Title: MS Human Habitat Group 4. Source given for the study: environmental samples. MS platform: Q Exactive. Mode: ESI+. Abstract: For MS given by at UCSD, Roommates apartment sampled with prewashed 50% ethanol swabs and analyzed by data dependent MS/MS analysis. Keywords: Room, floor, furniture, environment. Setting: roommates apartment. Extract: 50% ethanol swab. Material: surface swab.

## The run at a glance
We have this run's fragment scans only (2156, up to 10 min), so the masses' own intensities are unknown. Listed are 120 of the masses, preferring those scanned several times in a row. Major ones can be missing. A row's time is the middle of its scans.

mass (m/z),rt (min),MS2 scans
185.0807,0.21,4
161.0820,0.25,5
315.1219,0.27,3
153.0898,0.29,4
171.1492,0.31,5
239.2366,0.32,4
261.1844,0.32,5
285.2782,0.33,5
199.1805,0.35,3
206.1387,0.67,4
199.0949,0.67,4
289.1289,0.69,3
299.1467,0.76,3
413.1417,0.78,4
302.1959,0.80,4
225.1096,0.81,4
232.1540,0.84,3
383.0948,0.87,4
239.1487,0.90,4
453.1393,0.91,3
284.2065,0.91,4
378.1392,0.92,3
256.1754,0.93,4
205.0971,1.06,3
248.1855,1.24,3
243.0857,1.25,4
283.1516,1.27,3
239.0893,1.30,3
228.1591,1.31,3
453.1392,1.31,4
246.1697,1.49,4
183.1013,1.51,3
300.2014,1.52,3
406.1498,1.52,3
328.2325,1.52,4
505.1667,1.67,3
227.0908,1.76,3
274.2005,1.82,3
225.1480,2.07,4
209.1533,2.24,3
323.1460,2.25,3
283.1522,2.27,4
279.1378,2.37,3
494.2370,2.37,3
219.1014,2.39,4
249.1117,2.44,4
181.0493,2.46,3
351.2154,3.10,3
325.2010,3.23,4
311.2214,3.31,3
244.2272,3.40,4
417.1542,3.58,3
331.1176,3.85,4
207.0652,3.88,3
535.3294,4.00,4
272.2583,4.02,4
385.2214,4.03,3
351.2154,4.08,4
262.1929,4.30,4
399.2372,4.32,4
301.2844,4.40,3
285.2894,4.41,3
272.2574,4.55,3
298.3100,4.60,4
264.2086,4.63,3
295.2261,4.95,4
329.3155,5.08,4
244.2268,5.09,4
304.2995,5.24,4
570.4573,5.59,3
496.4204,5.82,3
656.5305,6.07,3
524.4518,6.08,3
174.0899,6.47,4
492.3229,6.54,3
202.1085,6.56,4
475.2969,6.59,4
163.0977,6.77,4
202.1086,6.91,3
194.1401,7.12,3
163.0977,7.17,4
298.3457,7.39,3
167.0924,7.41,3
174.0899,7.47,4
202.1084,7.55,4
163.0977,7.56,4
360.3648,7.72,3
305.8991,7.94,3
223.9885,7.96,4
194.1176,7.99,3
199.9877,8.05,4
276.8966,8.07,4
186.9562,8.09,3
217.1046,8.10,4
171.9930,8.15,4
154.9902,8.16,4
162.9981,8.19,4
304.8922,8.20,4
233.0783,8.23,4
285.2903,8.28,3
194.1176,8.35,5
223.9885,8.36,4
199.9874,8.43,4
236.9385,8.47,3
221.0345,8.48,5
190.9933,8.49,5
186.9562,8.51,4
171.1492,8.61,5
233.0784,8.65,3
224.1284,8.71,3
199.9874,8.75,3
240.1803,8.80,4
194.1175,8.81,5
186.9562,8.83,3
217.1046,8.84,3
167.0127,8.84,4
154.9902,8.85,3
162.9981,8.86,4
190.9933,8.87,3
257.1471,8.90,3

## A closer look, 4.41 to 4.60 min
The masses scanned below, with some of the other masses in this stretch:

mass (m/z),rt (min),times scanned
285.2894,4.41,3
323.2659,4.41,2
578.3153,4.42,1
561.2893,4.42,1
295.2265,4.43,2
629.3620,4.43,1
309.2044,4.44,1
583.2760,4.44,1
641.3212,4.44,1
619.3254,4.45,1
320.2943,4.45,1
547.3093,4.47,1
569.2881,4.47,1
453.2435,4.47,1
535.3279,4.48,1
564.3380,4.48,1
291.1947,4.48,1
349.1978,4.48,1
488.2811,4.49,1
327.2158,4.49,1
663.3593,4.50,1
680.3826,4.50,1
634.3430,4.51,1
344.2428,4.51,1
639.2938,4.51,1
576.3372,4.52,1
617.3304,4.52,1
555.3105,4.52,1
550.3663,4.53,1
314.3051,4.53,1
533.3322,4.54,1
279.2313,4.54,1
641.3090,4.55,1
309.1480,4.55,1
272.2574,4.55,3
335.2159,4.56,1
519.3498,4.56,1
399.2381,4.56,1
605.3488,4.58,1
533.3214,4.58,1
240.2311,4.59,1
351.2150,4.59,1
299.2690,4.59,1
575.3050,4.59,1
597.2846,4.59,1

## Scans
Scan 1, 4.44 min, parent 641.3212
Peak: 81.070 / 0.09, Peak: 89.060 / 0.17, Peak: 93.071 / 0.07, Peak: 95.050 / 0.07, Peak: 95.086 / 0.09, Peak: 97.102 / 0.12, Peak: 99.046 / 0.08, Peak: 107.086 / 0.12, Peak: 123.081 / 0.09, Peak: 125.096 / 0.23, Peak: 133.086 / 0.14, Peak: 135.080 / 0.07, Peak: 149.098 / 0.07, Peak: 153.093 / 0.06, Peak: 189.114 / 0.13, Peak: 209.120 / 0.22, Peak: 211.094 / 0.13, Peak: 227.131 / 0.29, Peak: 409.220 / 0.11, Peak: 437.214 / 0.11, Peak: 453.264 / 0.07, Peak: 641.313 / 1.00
Low-mass fragments fit 135.080 C9H11O+, 133.086 C6H13O3+, 123.081 C8H11O+, 107.086 C8H11+, 97.102 C7H13+, 95.086 C7H11+, 95.050 C6H7O+, 89.060 C4H9O2+, 81.070 C6H9+. Formula: undetermined. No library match.

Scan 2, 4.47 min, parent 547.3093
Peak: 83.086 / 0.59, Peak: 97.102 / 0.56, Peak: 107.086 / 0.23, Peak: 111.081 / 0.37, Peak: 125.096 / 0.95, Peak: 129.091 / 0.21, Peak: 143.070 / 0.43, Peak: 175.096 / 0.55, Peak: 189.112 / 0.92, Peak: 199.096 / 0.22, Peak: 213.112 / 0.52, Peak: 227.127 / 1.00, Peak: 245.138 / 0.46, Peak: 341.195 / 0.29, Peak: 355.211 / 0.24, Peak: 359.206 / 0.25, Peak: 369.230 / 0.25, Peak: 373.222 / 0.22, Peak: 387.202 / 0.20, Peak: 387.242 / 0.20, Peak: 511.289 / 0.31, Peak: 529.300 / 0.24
Tentative composition C27H47O11+.
Peak assignments: 529.300 C27H45O10+ | 511.289 C27H43O9+ | 387.202 C19H31O8+ | 373.222 C19H33O7+ | 359.206 C18H31O7+ | 355.211 C19H31O6+ | 341.195 C18H29O6+ | 245.138 C12H21O5+ | 227.127 C12H19O4+ | 213.112 C11H17O4+ | 199.096 C10H15O4+ | 189.112 C9H17O4+ | 175.096 C8H15O4+ | 143.070 C7H11O3+ | 129.091 C7H13O2+ | 111.081 C7H11O+ | 107.086 C8H11+ | 97.102 C7H13+ | 83.086 C6H11+

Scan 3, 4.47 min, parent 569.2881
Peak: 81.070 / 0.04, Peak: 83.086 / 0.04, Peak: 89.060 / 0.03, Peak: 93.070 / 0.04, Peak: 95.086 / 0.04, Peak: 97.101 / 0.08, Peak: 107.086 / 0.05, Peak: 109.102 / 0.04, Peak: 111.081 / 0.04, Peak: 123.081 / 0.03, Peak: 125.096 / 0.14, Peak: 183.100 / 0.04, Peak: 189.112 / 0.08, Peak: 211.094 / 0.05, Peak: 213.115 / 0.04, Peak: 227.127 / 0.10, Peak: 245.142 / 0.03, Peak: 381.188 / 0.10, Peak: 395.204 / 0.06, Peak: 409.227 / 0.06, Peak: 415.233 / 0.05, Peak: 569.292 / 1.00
Low-mass fragments fit 123.081 C8H11O+, 111.081 C7H11O+, 109.102 C8H13+, 107.086 C8H11+, 97.101 C7H13+, 95.086 C7H11+, 93.070 C7H9+, 89.060 C4H9O2+, 83.086 C6H11+, 81.070 C6H9+. Formula: undetermined. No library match.

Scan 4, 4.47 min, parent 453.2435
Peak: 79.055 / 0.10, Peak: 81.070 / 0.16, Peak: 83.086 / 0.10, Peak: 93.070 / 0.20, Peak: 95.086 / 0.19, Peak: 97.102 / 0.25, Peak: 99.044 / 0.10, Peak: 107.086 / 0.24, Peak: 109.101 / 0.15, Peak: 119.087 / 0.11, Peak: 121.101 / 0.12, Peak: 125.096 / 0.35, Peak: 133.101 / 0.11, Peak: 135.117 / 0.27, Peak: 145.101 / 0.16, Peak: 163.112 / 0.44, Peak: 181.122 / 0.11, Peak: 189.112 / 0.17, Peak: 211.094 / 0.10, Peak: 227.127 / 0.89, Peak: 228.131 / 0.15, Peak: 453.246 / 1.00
The ion at 227.127 would be the monomer if this is a proton-bound dimer. Low-mass fragments fit 163.112 C11H15O+, 145.101 C11H13+, 135.117 C10H15+, 133.101 C10H13+, 121.101 C9H13+, 109.101 C8H13+, 107.086 C8H11+, 99.044 C5H7O2+, 97.102 C7H13+, 95.086 C7H11+, 93.070 C7H9+, 83.086 C6H11+, 81.070 C6H9+, 79.055 C6H7+. Formula: undetermined. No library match.

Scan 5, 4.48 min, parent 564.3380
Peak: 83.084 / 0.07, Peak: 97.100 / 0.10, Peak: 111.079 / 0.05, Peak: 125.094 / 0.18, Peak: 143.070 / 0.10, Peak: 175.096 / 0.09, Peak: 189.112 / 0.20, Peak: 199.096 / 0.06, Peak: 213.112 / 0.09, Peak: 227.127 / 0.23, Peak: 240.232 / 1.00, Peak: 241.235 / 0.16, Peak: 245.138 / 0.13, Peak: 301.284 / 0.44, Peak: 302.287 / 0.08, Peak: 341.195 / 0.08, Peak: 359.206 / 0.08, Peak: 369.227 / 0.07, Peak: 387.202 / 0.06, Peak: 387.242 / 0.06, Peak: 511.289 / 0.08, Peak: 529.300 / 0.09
Tentative composition C27H50NO11+. This scan alone may not settle the call. (p = 0.77).
Peak assignments: 529.300 C27H45O10+ | 511.289 C27H43O9+ | 387.202 C19H31O8+ | 369.227 C20H33O6+ | 359.206 C18H31O7+ | 341.195 C18H29O6+ | 245.138 C12H21O5+ | 240.232 C15H30NO+ | 227.127 C12H19O4+ | 213.112 C11H17O4+ | 199.096 C10H15O4+ | 189.112 C9H17O4+ | 175.096 C8H15O4+ | 143.070 C7H11O3+

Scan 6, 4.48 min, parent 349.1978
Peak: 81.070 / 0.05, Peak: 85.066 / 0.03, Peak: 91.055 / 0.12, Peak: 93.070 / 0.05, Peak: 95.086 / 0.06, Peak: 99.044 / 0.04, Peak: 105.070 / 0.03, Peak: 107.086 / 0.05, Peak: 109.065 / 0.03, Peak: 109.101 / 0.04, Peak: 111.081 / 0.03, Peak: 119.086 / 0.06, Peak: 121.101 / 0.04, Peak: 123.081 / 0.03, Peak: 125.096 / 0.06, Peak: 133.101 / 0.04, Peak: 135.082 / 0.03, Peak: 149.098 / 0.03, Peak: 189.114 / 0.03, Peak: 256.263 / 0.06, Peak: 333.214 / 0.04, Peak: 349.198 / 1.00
Ion C18H30NaO5+, likely [M+Na]+ of C18H30O5; structure open. This scan alone may not settle the call. (p = 0.70).
Peak assignments: 349.198 C18H30NaO5+ precursor | 133.101 C10H13+ | 123.081 C8H11O+ | 121.101 C9H13+ | 119.086 C9H11+ | 111.081 C7H11O+ | 109.101 C8H13+ | 109.065 C7H9O+ | 107.086 C8H11+ | 105.070 C8H9+ | 99.044 C5H7O2+ | 95.086 C7H11+ | 93.070 C7H9+ | 91.055 C7H7+ | 81.070 C6H9+

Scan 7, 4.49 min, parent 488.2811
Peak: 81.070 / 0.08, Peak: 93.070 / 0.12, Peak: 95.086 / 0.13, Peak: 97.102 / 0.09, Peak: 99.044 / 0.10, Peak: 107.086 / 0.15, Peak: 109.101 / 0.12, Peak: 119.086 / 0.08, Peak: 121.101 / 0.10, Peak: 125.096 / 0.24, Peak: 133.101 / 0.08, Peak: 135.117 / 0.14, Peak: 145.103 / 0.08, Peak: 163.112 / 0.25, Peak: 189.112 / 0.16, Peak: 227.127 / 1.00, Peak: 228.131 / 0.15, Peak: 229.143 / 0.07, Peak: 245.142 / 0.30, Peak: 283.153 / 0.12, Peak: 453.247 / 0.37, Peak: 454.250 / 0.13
Low-mass fragments fit 163.112 C11H15O+, 135.117 C10H15+, 133.101 C10H13+, 121.101 C9H13+, 119.086 C9H11+, 109.101 C8H13+, 107.086 C8H11+, 99.044 C5H7O2+, 97.102 C7H13+, 95.086 C7H11+, 93.070 C7H9+, 81.070 C6H9+. Formula: undetermined. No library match.

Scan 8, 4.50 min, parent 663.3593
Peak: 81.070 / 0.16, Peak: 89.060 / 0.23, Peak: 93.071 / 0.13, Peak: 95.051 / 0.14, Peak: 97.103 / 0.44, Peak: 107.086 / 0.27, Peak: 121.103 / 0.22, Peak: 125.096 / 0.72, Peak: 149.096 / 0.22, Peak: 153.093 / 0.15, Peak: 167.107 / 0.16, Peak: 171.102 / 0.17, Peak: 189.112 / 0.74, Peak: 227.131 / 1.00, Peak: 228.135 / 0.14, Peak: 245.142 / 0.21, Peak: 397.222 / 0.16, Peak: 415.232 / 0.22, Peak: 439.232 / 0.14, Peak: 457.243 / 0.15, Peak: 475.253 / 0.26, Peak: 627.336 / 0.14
Ion C32H55O14+, likely [M+H]+ of C32H54O14; structure open. (p = 0.89).
Peak assignments: 627.336 C32H51O12+ | 475.253 C23H39O10+ | 457.243 C23H37O9+ | 439.232 C23H35O8+ | 415.232 C21H35O8+ | 397.222 C21H33O7+ | 189.112 C9H17O4+ | 171.102 C9H15O3+ | 167.107 C10H15O2+ | 149.096 C10H13O+ | 107.086 C8H11+ | 89.060 C4H9O2+ | 81.070 C6H9+

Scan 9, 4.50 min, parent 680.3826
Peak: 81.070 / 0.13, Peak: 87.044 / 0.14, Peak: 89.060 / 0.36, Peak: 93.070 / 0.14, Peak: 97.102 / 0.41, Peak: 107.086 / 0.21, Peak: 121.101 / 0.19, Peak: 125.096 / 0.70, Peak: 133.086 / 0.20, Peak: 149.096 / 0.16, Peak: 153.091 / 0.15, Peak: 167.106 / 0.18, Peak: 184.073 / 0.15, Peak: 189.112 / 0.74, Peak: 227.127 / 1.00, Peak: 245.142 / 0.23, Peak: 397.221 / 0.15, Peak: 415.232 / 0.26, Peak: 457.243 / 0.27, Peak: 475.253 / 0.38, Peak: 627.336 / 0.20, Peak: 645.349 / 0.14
Ion C32H58NO14+, likely [M+NH4]+ of C32H54O14; structure open. (p = 0.80).
Peak assignments: 645.349 C32H53O13+ | 627.336 C32H51O12+ | 475.253 C23H39O10+ | 457.243 C23H37O9+ | 415.232 C21H35O8+ | 397.221 C21H33O7+ | 227.127 C12H19O4+ | 189.112 C9H17O4+ | 167.106 C10H15O2+ | 153.091 C9H13O2+ | 149.096 C10H13O+ | 133.086 C6H13O3+ | 121.101 C9H13+ | 107.086 C8H11+ | 97.102 C7H13+ | 93.070 C7H9+ | 89.060 C4H9O2+ | 87.044 C4H7O2+ | 81.070 C6H9+

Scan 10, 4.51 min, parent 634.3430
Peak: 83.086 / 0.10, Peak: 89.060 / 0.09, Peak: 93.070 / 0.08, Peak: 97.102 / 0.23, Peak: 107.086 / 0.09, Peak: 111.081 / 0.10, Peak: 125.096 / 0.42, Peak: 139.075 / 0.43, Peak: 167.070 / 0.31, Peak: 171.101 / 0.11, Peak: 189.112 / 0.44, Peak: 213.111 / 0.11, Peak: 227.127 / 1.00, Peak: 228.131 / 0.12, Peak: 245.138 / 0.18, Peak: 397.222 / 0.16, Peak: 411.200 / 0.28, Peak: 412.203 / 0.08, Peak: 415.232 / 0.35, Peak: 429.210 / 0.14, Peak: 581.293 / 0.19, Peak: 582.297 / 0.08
Tentative composition C30H52NO13+. (p = 0.69).
Peak assignments: 429.210 C21H33O9+ | 415.232 C21H35O8+ | 411.200 C21H31O8+ | 397.222 C21H33O7+ | 245.138 C12H21O5+ | 227.127 C12H19O4+ | 213.111 C11H17O4+ | 189.112 C9H17O4+ | 171.101 C9H15O3+ | 167.070 C9H11O3+ | 139.075 C8H11O2+ | 111.081 C7H11O+ | 107.086 C8H11+ | 97.102 C7H13+ | 93.070 C7H9+ | 89.060 C4H9O2+ | 83.086 C6H11+

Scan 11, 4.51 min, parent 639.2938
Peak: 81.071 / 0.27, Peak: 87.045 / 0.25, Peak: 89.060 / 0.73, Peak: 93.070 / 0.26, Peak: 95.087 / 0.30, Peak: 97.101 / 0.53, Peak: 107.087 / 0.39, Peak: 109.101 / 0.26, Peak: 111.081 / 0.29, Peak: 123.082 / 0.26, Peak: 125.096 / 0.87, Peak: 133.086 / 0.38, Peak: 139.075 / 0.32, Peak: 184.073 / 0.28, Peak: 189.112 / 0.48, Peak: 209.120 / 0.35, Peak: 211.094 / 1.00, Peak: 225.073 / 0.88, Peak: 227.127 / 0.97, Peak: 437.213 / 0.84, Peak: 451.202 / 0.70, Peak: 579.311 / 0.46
Low-mass fragments fit 133.086 C6H13O3+, 111.081 C7H11O+, 109.101 C8H13+, 97.101 C7H13+, 93.070 C7H9+, 89.060 C4H9O2+, 87.045 C4H7O2+. Formula: undetermined. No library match.

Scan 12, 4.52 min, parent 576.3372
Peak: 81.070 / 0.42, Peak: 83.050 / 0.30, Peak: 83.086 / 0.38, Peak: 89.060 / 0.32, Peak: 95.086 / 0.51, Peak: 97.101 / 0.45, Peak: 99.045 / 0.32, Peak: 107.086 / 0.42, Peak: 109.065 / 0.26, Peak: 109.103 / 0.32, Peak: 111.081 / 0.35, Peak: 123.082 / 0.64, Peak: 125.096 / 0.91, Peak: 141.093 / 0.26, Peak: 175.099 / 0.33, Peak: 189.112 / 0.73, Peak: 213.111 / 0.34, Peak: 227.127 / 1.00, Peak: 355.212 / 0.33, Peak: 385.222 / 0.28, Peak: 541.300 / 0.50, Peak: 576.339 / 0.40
Losses from the precursor: H2O + NH3 to 541.300. Tentative formulas, best first: C28H50NO11+ 0.73. If C28H50NO11+: assigned ions: 541.300 C28H45O10+, 385.222 C20H33O7+, 355.212 C19H31O6+, 227.127 C12H19O4+, 213.111 C11H17O4+, 189.112 C9H17O4+, 111.081 C7H11O+, 109.065 C7H9O+, 107.086 C8H11+, 97.101 C7H13+, 95.086 C7H11+, 89.060 C4H9O2+, 83.086 C6H11+, 83.050 C5H7O+, 81.070 C6H9+. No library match.

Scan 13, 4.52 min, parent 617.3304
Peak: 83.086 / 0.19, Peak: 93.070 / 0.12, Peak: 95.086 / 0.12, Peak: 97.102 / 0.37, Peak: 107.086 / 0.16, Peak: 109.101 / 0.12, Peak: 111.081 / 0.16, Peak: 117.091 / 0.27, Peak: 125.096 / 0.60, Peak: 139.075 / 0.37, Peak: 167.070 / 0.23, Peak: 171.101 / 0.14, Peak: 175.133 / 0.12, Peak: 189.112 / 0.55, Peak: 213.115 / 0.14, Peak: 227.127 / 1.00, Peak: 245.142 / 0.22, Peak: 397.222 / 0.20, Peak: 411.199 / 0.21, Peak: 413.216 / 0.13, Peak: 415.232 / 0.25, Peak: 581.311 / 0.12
Losses from the precursor: 2 H2O to 581.311. Tentative formulas, best first: C34H49O10+ 0.68. If right, neutral C34H48O10, [M+H]+. If C34H49O10+: peaks explained: 581.311 C34H45O8+, 415.232 C21H35O8+, 413.216 C21H33O8+, 411.199 C21H31O8+, 397.222 C21H33O7+, 227.127 C12H19O4+, 189.112 C9H17O4+, 175.133 C9H19O3+, 171.101 C9H15O3+, 167.070 C9H11O3+, 139.075 C8H11O2+, 117.091 C6H13O2+, 111.081 C7H11O+, 109.101 C8H13+, 107.086 C8H11+, 97.102 C7H13+, 95.086 C7H11+, 93.070 C7H9+, 83.086 C6H11+. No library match.

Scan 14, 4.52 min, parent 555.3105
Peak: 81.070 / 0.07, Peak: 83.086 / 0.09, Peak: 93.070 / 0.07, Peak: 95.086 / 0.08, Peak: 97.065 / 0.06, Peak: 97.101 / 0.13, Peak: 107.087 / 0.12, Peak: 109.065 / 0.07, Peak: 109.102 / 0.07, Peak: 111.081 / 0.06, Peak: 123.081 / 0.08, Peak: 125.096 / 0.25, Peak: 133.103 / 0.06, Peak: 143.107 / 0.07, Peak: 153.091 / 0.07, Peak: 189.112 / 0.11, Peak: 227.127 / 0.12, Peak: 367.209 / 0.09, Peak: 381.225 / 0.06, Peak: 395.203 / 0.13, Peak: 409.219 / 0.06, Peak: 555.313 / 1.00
Tentative composition C27H48NaO10+.
Peak assignments: 555.313 C27H48NaO10+ precursor | 409.219 C20H34NaO7+ | 395.203 C19H32NaO7+ | 381.225 C19H34NaO6+ | 367.209 C18H32NaO6+ | 227.127 C12H19O4+ | 189.112 C9H17O4+ | 153.091 C9H13O2+ | 143.107 C8H15O2+ | 123.081 C8H11O+ | 111.081 C7H11O+ | 109.102 C8H13+ | 109.065 C7H9O+ | 97.101 C7H13+ | 97.065 C6H9O+ | 95.086 C7H11+ | 93.070 C7H9+ | 83.086 C6H11+ | 81.070 C6H9+

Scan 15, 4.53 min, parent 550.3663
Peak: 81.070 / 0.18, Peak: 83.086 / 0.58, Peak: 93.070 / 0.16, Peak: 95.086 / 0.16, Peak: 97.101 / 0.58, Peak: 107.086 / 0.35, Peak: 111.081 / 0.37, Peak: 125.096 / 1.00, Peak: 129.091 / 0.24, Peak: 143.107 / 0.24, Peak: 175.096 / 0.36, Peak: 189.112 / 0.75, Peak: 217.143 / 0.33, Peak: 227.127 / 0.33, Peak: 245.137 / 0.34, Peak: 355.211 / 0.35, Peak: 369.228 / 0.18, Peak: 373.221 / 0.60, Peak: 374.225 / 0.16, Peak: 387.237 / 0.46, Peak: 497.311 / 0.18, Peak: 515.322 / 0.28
Low-mass fragments fit 143.107 C8H15O2+, 129.091 C7H13O2+, 111.081 C7H11O+, 107.086 C8H11+, 97.101 C7H13+, 95.086 C7H11+, 93.070 C7H9+, 83.086 C6H11+, 81.070 C6H9+. Formula: undetermined. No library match.

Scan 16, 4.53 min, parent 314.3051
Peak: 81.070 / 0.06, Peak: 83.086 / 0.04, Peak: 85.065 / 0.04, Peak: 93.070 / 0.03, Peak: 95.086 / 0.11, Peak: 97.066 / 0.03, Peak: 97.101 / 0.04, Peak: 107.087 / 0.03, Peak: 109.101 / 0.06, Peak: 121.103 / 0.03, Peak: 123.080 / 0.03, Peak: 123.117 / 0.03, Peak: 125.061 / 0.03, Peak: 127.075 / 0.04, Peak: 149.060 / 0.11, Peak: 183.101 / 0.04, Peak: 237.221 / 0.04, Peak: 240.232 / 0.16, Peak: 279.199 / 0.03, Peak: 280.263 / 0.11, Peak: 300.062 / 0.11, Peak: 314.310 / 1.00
Tentative formulas, best first: C19H40NO2+ 0.79. If right, neutral C19H39NO2, [M+H]+. If C19H40NO2+: fragments: 280.263 C18H34NO+, 240.232 C15H30NO+, 237.221 C16H29O+, 127.075 C7H11O2+, 123.117 C9H15+, 123.080 C8H11O+, 109.101 C8H13+, 97.101 C7H13+, 95.086 C7H11+, 93.070 C7H9+, 85.065 C5H9O+, 83.086 C6H11+, 81.070 C6H9+. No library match.

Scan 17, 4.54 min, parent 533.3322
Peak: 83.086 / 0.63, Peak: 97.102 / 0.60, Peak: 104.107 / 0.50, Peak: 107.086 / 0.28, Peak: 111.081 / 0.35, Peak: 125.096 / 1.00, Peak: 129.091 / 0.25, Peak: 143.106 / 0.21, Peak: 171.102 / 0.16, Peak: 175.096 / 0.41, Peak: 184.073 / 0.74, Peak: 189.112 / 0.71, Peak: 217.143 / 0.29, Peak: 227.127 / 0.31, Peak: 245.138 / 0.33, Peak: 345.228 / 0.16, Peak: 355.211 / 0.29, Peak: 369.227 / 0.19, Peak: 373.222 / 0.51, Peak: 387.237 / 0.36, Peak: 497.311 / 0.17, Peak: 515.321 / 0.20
Losses from the precursor: H2O to 515.321, 2 H2O to 497.311. Low-mass fragments fit 171.102 C9H15O3+, 143.106 C8H15O2+, 129.091 C7H13O2+, 111.081 C7H11O+, 107.086 C8H11+, 104.107 C5H14NO+, 97.102 C7H13+, 83.086 C6H11+. Tentative formulas, best first: C28H45N4O6+ 0.13. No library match.

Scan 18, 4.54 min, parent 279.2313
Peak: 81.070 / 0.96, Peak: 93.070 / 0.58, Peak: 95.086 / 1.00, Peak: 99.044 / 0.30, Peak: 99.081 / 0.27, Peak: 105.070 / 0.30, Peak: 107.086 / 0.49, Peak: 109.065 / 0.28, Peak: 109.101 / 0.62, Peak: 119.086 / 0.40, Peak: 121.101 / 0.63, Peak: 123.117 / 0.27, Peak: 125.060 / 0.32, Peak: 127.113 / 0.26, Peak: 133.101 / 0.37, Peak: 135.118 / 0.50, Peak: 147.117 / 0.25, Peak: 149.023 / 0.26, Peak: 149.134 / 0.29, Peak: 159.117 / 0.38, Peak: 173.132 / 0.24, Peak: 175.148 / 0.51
Tentative formulas, best first: C18H31O2+ 0.71. If C18H31O2+: fragments: 175.148 C13H19+, 147.117 C11H15+, 133.101 C10H13+, 125.060 C7H9O2+, 123.117 C9H15+, 121.101 C9H13+, 119.086 C9H11+, 109.101 C8H13+, 109.065 C7H9O+, 107.086 C8H11+, 105.070 C8H9+, 99.081 C6H11O+, 99.044 C5H7O2+, 95.086 C7H11+, 93.070 C7H9+, 81.070 C6H9+. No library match.

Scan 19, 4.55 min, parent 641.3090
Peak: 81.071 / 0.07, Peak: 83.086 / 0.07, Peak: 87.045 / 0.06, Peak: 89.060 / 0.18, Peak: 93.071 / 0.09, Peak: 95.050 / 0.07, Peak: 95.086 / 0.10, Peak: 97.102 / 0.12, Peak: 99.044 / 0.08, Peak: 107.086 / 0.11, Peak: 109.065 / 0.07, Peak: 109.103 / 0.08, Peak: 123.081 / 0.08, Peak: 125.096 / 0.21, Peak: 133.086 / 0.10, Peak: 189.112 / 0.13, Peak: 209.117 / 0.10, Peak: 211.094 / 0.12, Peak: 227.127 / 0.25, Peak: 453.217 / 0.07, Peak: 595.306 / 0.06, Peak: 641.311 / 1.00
Low-mass fragments fit 133.086 C6H13O3+, 123.081 C8H11O+, 109.065 C7H9O+, 107.086 C8H11+, 99.044 C5H7O2+, 97.102 C7H13+, 95.086 C7H11+, 95.050 C6H7O+, 89.060 C4H9O2+, 87.045 C4H7O2+, 83.086 C6H11+. Formula: undetermined. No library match.

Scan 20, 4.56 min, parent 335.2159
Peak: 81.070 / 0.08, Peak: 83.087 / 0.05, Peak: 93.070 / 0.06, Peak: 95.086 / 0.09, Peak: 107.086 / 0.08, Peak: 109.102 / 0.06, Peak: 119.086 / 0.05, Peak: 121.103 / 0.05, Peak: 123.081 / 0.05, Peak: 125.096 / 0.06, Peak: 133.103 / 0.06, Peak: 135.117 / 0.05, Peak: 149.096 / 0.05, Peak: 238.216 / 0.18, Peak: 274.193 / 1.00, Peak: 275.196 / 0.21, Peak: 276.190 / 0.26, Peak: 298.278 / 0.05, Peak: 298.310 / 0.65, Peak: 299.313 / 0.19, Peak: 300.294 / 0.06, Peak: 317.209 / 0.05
Low-mass fragments fit 123.081 C8H11O+, 119.086 C9H11+, 109.102 C8H13+, 107.086 C8H11+, 95.086 C7H11+, 93.070 C7H9+, 81.070 C6H9+. Formula: undetermined. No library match.

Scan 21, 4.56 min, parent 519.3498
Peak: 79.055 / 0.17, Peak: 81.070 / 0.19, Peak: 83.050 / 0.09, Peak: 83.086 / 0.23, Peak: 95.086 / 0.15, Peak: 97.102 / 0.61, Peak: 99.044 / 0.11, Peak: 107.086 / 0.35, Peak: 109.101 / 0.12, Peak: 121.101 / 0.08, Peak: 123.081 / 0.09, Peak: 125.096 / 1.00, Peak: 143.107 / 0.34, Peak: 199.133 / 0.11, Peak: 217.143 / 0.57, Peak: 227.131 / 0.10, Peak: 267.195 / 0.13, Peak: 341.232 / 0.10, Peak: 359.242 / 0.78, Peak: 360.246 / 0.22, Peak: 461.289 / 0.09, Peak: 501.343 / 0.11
Tentative composition C27H51O9+.
Peak assignments: 501.343 C27H49O8+ | 359.242 C19H35O6+ | 341.232 C19H33O5+ | 267.195 C16H27O3+ | 217.143 C11H21O4+ | 199.133 C11H19O3+ | 143.107 C8H15O2+ | 123.081 C8H11O+ | 121.101 C9H13+ | 109.101 C8H13+ | 107.086 C8H11+ | 99.044 C5H7O2+ | 97.102 C7H13+ | 95.086 C7H11+ | 83.086 C6H11+ | 83.050 C5H7O+ | 81.070 C6H9+ | 79.055 C6H7+

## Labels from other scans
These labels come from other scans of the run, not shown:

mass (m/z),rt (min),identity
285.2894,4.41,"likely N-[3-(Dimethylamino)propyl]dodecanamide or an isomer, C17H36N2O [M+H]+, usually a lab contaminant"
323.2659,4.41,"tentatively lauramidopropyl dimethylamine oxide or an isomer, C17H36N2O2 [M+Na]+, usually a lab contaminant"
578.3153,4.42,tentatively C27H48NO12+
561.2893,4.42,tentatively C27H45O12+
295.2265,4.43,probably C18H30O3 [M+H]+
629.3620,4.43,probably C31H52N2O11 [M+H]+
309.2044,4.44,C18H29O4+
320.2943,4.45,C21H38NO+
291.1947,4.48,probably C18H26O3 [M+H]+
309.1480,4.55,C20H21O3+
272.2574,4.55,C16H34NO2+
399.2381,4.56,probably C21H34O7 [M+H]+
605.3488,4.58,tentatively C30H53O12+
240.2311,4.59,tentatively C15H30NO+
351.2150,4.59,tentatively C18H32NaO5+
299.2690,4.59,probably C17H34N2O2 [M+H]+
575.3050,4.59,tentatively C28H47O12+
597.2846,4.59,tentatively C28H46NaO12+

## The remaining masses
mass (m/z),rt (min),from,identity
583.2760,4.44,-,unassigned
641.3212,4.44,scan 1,unassigned
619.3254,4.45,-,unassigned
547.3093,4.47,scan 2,tentatively C27H47O11+
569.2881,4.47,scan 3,unassigned
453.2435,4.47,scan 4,unassigned
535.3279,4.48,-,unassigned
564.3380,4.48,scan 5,tentatively C27H50NO11+
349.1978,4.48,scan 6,probably C18H30O5 [M+Na]+
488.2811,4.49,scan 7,unassigned
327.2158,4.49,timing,probably [M+H]+ of the molecule that gives 349.1978 (C18H30O5)
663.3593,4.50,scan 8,probably C32H54O14 [M+H]+
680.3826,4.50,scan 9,probably C32H54O14 [M+NH4]+
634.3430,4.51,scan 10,tentatively C30H52NO13+
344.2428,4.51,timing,probably [M+NH4]+ of the molecule that gives 349.1978 (C18H30O5)
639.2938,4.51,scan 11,unassigned
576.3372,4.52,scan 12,unassigned
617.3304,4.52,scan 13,unassigned
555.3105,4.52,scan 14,tentatively C27H48NaO10+
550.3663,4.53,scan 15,unassigned
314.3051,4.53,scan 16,unassigned
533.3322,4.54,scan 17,unassigned
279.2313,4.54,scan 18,unassigned
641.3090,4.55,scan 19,unassigned
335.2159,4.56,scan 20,unassigned
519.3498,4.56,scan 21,tentatively C27H51O9+
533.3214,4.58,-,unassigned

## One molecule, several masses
- At 4.48 min, 3 masses probably come from one molecule, C18H30O5: 349.1978 [M+Na]+, 327.2158 [M+H]+ and 344.2428 [M+NH4]+.